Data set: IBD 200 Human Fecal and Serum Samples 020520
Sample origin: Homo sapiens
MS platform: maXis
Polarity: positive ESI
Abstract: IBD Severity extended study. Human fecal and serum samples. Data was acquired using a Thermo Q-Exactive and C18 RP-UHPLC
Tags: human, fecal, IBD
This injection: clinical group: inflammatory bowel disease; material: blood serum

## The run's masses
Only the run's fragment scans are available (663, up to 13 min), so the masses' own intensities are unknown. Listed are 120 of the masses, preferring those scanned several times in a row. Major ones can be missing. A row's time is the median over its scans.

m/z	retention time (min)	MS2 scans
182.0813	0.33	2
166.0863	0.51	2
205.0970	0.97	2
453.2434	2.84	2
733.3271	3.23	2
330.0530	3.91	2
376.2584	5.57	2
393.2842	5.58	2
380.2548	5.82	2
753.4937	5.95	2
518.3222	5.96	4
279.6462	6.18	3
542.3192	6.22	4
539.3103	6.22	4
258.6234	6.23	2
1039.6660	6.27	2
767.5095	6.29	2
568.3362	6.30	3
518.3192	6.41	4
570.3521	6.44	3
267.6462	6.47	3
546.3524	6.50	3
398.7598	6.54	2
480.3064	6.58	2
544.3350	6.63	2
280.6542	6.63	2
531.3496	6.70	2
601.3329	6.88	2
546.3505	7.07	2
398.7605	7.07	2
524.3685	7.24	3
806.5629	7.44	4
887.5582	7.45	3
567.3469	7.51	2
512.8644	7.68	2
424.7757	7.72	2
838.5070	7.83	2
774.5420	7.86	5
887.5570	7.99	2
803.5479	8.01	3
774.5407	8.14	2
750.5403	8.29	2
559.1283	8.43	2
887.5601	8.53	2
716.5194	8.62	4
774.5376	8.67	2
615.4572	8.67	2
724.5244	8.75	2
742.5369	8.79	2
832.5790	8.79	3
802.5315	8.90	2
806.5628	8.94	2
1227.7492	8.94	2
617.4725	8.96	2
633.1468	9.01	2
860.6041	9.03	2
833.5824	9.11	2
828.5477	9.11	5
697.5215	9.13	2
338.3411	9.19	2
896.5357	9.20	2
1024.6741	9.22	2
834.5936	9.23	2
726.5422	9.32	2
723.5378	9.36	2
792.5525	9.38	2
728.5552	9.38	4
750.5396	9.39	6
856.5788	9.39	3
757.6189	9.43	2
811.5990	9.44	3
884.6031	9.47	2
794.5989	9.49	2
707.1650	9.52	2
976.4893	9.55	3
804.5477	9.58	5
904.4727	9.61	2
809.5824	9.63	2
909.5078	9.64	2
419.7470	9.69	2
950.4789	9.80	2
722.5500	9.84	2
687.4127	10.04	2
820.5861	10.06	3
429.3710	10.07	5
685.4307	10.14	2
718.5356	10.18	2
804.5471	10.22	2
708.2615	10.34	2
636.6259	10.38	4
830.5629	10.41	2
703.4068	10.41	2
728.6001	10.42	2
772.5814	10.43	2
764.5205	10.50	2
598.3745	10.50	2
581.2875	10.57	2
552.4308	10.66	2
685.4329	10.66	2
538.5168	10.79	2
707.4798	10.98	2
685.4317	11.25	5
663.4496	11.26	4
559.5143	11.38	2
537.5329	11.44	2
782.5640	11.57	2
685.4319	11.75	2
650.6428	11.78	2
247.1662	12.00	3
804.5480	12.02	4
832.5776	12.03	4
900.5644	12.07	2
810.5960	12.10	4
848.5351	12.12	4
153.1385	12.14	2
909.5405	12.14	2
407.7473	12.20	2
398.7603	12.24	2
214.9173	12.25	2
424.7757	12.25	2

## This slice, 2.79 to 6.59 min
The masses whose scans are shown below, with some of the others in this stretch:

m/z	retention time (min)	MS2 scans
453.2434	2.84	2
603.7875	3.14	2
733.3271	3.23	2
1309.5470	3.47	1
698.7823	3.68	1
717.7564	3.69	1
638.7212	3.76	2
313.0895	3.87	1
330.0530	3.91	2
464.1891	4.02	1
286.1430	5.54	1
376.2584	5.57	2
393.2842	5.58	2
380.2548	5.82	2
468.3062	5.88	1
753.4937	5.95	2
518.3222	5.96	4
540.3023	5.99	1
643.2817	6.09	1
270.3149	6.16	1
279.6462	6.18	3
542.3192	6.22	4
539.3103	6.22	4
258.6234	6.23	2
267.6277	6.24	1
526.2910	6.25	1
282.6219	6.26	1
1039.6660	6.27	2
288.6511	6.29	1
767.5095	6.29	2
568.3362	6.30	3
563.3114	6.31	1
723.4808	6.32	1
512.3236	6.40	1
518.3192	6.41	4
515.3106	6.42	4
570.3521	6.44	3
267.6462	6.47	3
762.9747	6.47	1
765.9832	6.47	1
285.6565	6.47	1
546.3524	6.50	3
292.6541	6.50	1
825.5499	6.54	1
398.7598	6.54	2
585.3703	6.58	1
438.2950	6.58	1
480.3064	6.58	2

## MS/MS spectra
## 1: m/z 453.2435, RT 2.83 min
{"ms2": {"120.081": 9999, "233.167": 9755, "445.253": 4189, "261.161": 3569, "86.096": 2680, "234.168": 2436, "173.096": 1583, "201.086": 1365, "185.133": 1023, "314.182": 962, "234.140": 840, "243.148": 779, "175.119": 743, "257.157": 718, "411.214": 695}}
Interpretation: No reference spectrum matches. No formula scored well. By mass alone: 120.081 C8H10N+, 86.096 C5H12N+.

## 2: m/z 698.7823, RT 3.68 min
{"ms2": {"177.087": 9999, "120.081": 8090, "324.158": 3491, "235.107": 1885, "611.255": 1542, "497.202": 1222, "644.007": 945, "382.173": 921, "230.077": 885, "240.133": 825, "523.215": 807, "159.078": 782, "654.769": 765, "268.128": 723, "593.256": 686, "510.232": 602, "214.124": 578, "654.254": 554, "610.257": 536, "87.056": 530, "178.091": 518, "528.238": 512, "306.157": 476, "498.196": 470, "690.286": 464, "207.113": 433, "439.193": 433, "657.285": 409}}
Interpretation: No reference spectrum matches. No formula scored well. By mass alone: 120.081 C8H10N+, 87.056 C3H7N2O+.

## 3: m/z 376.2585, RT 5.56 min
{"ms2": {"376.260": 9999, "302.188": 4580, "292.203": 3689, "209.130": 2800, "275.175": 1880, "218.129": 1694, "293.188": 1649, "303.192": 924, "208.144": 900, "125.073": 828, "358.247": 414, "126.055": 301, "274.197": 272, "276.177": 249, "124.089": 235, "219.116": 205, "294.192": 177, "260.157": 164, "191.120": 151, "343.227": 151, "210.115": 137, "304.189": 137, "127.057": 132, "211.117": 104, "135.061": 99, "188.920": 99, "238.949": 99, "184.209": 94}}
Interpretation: Fragment formulas: 302.188 C17H24N3O2+, 293.188 C16H25N2O3+, 292.203 C16H26N3O2+, 275.175 C16H23N2O2+, 218.129 C12H16N3O+, 209.130 C11H17N2O2+. [M+H]+ of C21H33N3O3, probably CC(C)(C)C(=O)Nc1cc(NC(=O)C(C)(C)C)cc(NC(=O)C(C)(C)C)c1. Confidence 0.70.
Candidates for C21H33N3O3 [M+H]+, with the chance of each: CC(C)(C)C(=O)Nc1cc(NC(=O)C(C)(C)C)cc(NC(=O)C(C)(C)C)c1: 0.70; something else: 0.30

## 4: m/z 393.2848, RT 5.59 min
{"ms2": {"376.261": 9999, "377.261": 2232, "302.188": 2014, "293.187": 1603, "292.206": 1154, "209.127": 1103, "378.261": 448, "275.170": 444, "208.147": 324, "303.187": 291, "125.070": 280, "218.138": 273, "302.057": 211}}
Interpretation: Appears at about the same time as scan 3, and the two masses fit one molecule, C21H33N3O3, as [M+H]+ there and [M+NH4]+ here. Fragments: 376.261 C21H34N3O3+, 293.187 C16H25N2O3+. [M+NH4]+ of C21H33N3O3; best candidate, uncertain: CC(C)(C)C(=O)Nc1cc(NC(=O)C(C)(C)C)cc(NC(=O)C(C)(C)C)c1. Confidence 0.67. Likely class: Benzene and substituted derivatives.
Candidates for C21H33N3O3 [M+NH4]+, with the chance of each: CC(C)(C)C(=O)Nc1cc(NC(=O)C(C)(C)C)cc(NC(=O)C(C)(C)C)c1: 0.67; N-[3,5-bis(2-methylbutanoylamino)phenyl]-2-methylbutanamide, CCC(C)C(=O)Nc1cc(NC(=O)C(C)CC)cc(NC(=O)C(C)CC)c1: 0.05; something else: 0.28

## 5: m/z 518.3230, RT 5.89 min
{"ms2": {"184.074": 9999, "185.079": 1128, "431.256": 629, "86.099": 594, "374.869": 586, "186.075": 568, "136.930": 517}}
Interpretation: Tentatively the lipid LPC 18:3 (C26H48NO7P, [M+H]+). This scan alone may not settle the call. Confidence 0.66.

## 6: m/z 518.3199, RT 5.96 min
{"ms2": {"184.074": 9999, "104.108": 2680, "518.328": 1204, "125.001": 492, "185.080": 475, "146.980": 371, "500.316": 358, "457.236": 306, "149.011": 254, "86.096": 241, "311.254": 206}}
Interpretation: Fragment formulas: 125.001 C2H6O4P+, 104.108 C5H14NO+. Likely formula C26H48NO7P ([M+H]+, ion C26H49NO7P+). Confidence 0.89.

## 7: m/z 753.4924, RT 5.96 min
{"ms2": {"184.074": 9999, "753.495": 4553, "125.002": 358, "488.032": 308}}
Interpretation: Tentative composition C44H70N2O6P+. Confidence 0.66.

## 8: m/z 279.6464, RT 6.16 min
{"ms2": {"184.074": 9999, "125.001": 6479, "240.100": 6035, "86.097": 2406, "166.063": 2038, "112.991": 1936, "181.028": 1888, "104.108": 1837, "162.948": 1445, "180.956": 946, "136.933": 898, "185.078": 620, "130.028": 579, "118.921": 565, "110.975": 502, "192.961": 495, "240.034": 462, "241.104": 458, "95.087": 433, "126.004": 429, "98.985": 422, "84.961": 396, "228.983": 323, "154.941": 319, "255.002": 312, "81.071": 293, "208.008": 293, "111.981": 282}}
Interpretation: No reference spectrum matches. No formula scored well.

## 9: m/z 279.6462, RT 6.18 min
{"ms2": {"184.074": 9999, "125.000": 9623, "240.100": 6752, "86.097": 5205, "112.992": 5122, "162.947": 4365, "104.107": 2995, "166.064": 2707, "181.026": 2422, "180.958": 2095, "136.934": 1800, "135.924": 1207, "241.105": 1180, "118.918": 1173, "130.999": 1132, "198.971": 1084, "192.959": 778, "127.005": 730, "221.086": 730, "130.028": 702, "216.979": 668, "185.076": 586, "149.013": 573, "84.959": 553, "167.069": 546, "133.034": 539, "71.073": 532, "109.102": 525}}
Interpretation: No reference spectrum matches. No formula scored well.

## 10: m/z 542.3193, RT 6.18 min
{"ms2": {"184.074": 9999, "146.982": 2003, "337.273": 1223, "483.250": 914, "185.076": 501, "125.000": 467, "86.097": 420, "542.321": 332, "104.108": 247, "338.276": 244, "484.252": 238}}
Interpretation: Peaks explained: 483.250 C23H41NaO7P+, 337.273 C19H38NaO3+, 146.982 C2H5NaO4P+, 86.097 C5H12N+. Tentative composition C26H50NNaO7P+. Confidence 0.87. Likely class: Glycerophospholipids.

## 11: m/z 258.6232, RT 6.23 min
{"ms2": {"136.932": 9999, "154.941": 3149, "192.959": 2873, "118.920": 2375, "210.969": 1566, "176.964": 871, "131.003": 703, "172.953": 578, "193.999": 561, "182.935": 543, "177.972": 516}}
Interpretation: Reads as inorganic or metal-containing ion. Confidence 0.80.

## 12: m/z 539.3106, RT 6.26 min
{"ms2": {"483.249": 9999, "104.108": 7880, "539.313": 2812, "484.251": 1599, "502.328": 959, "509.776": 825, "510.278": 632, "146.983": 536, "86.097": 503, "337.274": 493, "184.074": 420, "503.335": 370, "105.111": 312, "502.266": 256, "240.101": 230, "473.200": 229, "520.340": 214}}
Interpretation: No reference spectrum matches. No formula scored well. By mass alone: 104.108 C5H14NO+, 86.097 C5H12N+.

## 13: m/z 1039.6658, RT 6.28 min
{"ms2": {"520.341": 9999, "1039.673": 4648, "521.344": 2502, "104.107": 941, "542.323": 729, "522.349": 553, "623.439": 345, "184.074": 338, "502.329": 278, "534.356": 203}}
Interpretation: Tentative composition C52H101N2O14P2+. This scan alone may not settle the call. Much of the strong signal is not assigned to this ion.

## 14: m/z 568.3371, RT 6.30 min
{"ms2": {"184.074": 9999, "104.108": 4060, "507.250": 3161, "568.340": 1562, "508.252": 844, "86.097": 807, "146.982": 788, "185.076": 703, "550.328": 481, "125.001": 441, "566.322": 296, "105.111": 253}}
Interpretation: Fragments: 104.108 C5H14NO+, 86.097 C5H12N+. Likely the lipid LPC 22:6 (C30H50NO7P, [M+H]+). Confidence 0.81.

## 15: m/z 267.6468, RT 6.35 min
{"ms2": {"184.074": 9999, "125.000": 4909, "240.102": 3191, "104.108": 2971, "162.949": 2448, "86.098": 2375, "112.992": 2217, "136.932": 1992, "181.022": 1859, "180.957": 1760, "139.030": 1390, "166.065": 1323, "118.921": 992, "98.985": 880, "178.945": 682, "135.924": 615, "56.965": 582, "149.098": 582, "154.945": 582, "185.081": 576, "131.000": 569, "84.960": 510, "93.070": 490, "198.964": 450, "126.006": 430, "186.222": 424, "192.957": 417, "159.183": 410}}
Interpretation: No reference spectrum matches. No formula scored well.

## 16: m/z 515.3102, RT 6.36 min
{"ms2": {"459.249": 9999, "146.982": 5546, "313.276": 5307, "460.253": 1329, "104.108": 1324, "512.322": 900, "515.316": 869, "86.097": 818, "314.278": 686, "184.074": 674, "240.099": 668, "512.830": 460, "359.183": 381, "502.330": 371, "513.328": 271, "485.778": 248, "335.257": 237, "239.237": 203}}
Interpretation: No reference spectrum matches. No formula scored well. By mass alone: 104.108 C5H14NO+, 86.097 C5H12N+.

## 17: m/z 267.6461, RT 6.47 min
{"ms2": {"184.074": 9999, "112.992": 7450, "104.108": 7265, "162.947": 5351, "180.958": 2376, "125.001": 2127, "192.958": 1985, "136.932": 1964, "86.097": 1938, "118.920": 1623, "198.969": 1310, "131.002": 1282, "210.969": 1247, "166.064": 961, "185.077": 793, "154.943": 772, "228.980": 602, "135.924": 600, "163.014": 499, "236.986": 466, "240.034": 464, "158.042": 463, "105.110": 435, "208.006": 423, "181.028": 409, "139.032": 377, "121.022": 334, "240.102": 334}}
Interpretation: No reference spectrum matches. No formula scored well.

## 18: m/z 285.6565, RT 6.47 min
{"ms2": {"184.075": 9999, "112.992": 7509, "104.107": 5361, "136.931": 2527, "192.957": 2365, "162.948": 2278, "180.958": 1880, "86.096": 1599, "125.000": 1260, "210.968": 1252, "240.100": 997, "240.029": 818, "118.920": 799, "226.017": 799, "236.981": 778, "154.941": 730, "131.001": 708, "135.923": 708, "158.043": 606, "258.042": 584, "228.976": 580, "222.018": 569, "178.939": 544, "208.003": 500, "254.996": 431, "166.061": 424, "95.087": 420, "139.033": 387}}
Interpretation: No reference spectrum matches. No formula scored well.

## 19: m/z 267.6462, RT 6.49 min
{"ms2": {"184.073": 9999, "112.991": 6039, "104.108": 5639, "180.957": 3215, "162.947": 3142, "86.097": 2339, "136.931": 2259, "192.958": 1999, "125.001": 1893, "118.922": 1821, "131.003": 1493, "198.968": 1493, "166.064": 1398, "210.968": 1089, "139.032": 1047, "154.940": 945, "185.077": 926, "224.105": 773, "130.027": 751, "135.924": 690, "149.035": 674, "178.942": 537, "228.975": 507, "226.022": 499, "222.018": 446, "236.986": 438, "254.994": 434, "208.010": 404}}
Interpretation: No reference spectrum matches. No formula scored well.

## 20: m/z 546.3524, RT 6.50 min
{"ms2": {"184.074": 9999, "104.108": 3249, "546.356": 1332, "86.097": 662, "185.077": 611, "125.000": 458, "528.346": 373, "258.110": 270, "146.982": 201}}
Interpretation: Assigned product ions: 104.108 C5H14NO+, 86.097 C5H12N+. Likely the lipid LPC 20:3 (C28H52NO7P, [M+H]+). Confidence 0.73.

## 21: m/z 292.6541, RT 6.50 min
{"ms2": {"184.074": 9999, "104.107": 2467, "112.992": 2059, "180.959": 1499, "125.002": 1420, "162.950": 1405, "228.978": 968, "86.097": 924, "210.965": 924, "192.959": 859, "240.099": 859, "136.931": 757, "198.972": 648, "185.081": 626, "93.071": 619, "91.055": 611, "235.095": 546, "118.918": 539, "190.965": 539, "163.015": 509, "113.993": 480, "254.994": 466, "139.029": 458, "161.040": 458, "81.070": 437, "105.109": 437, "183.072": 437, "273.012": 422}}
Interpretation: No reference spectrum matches. No formula scored well. By mass alone: 91.055 C7H7+, 86.097 C5H12N+.

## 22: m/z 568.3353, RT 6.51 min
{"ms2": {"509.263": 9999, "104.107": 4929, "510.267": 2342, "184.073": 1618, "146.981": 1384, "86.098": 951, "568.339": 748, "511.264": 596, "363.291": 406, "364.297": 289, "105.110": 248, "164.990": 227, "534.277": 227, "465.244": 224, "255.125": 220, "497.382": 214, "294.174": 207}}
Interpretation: Assigned product ions: 146.981 C2H5NaO4P+, 104.107 C5H14NO+, 86.098 C5H12N+. Tentative composition C28H52NNaO7P+.

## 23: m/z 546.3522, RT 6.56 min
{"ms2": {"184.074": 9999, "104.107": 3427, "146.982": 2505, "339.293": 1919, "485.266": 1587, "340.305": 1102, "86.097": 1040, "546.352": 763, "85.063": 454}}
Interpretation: Assigned ions: 339.293 C21H39O3+, 104.107 C5H14NO+. Tentatively the lipid LPC 20:3 (C28H52NO7P, [M+H]+). Confidence 0.70.

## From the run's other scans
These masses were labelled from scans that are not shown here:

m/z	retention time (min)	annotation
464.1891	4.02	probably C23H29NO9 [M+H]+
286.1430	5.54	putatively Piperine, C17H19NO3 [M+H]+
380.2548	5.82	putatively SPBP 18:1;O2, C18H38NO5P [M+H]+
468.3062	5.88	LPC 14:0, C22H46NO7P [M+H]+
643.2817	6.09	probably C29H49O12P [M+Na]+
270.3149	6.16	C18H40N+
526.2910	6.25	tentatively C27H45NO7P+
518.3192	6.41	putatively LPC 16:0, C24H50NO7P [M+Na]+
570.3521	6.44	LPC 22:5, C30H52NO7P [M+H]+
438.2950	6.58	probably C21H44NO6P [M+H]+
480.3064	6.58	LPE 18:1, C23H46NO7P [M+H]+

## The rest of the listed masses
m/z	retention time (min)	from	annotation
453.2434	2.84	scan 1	unlabelled
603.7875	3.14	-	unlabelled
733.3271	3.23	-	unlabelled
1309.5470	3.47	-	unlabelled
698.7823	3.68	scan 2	unlabelled
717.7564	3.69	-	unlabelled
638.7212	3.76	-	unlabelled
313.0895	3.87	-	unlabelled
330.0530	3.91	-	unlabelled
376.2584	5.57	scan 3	likely CC(C)(C)C(=O)Nc1cc(NC(=O)C(C)(C)C)cc(NC(=O)C(C)(C)C)c1, C21H33N3O3 [M+H]+, usually a lab contaminant
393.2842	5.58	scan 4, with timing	probably [M+NH4]+ of the molecule that gives 376.2584 (C21H33N3O3), usually a lab contaminant
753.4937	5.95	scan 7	tentatively C44H70N2O6P+
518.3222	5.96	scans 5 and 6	tentatively LPC 18:3, C26H48NO7P [M+H]+
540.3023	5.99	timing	probably [M+Na]+ of the molecule that gives 518.3222 (tentatively LPC 18:3)
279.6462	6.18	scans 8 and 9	unlabelled
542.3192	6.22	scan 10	tentatively C26H50NNaO7P+
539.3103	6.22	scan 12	unlabelled
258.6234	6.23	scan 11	probably an inorganic or metal-containing ion
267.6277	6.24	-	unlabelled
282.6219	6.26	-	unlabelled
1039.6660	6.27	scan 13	tentatively C52H101N2O14P2+ (the spectrum may be mixed)
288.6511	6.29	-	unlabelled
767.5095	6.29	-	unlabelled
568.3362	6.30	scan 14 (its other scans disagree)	likely LPC 22:6, C30H50NO7P [M+H]+
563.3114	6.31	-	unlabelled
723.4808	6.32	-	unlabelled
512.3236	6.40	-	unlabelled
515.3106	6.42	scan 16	unlabelled
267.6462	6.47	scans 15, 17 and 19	unlabelled
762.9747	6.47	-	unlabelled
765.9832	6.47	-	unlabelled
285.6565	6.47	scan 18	unlabelled
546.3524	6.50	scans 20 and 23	likely LPC 20:3, C28H52NO7P [M+H]+
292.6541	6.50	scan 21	unlabelled
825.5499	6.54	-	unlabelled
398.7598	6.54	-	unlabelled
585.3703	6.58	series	probably a PEG-type polymer or detergent, one of a series with steps of C2H4O

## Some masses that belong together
- At 5.57 min, 2 masses probably come from one molecule, likely CC(C)(C)C(=O)Nc1cc(NC(=O)C(C)(C)C)cc(NC(=O)C(C)(C)C)c1 (C21H33N3O3), usually a lab contaminant: 376.2584 [M+H]+ and 393.2842 [M+NH4]+.
- At 5.96 min, 2 masses probably come from one molecule, tentatively LPC 18:3 (C26H48NO7P): 518.3222 [M+H]+ and 540.3023 [M+Na]+.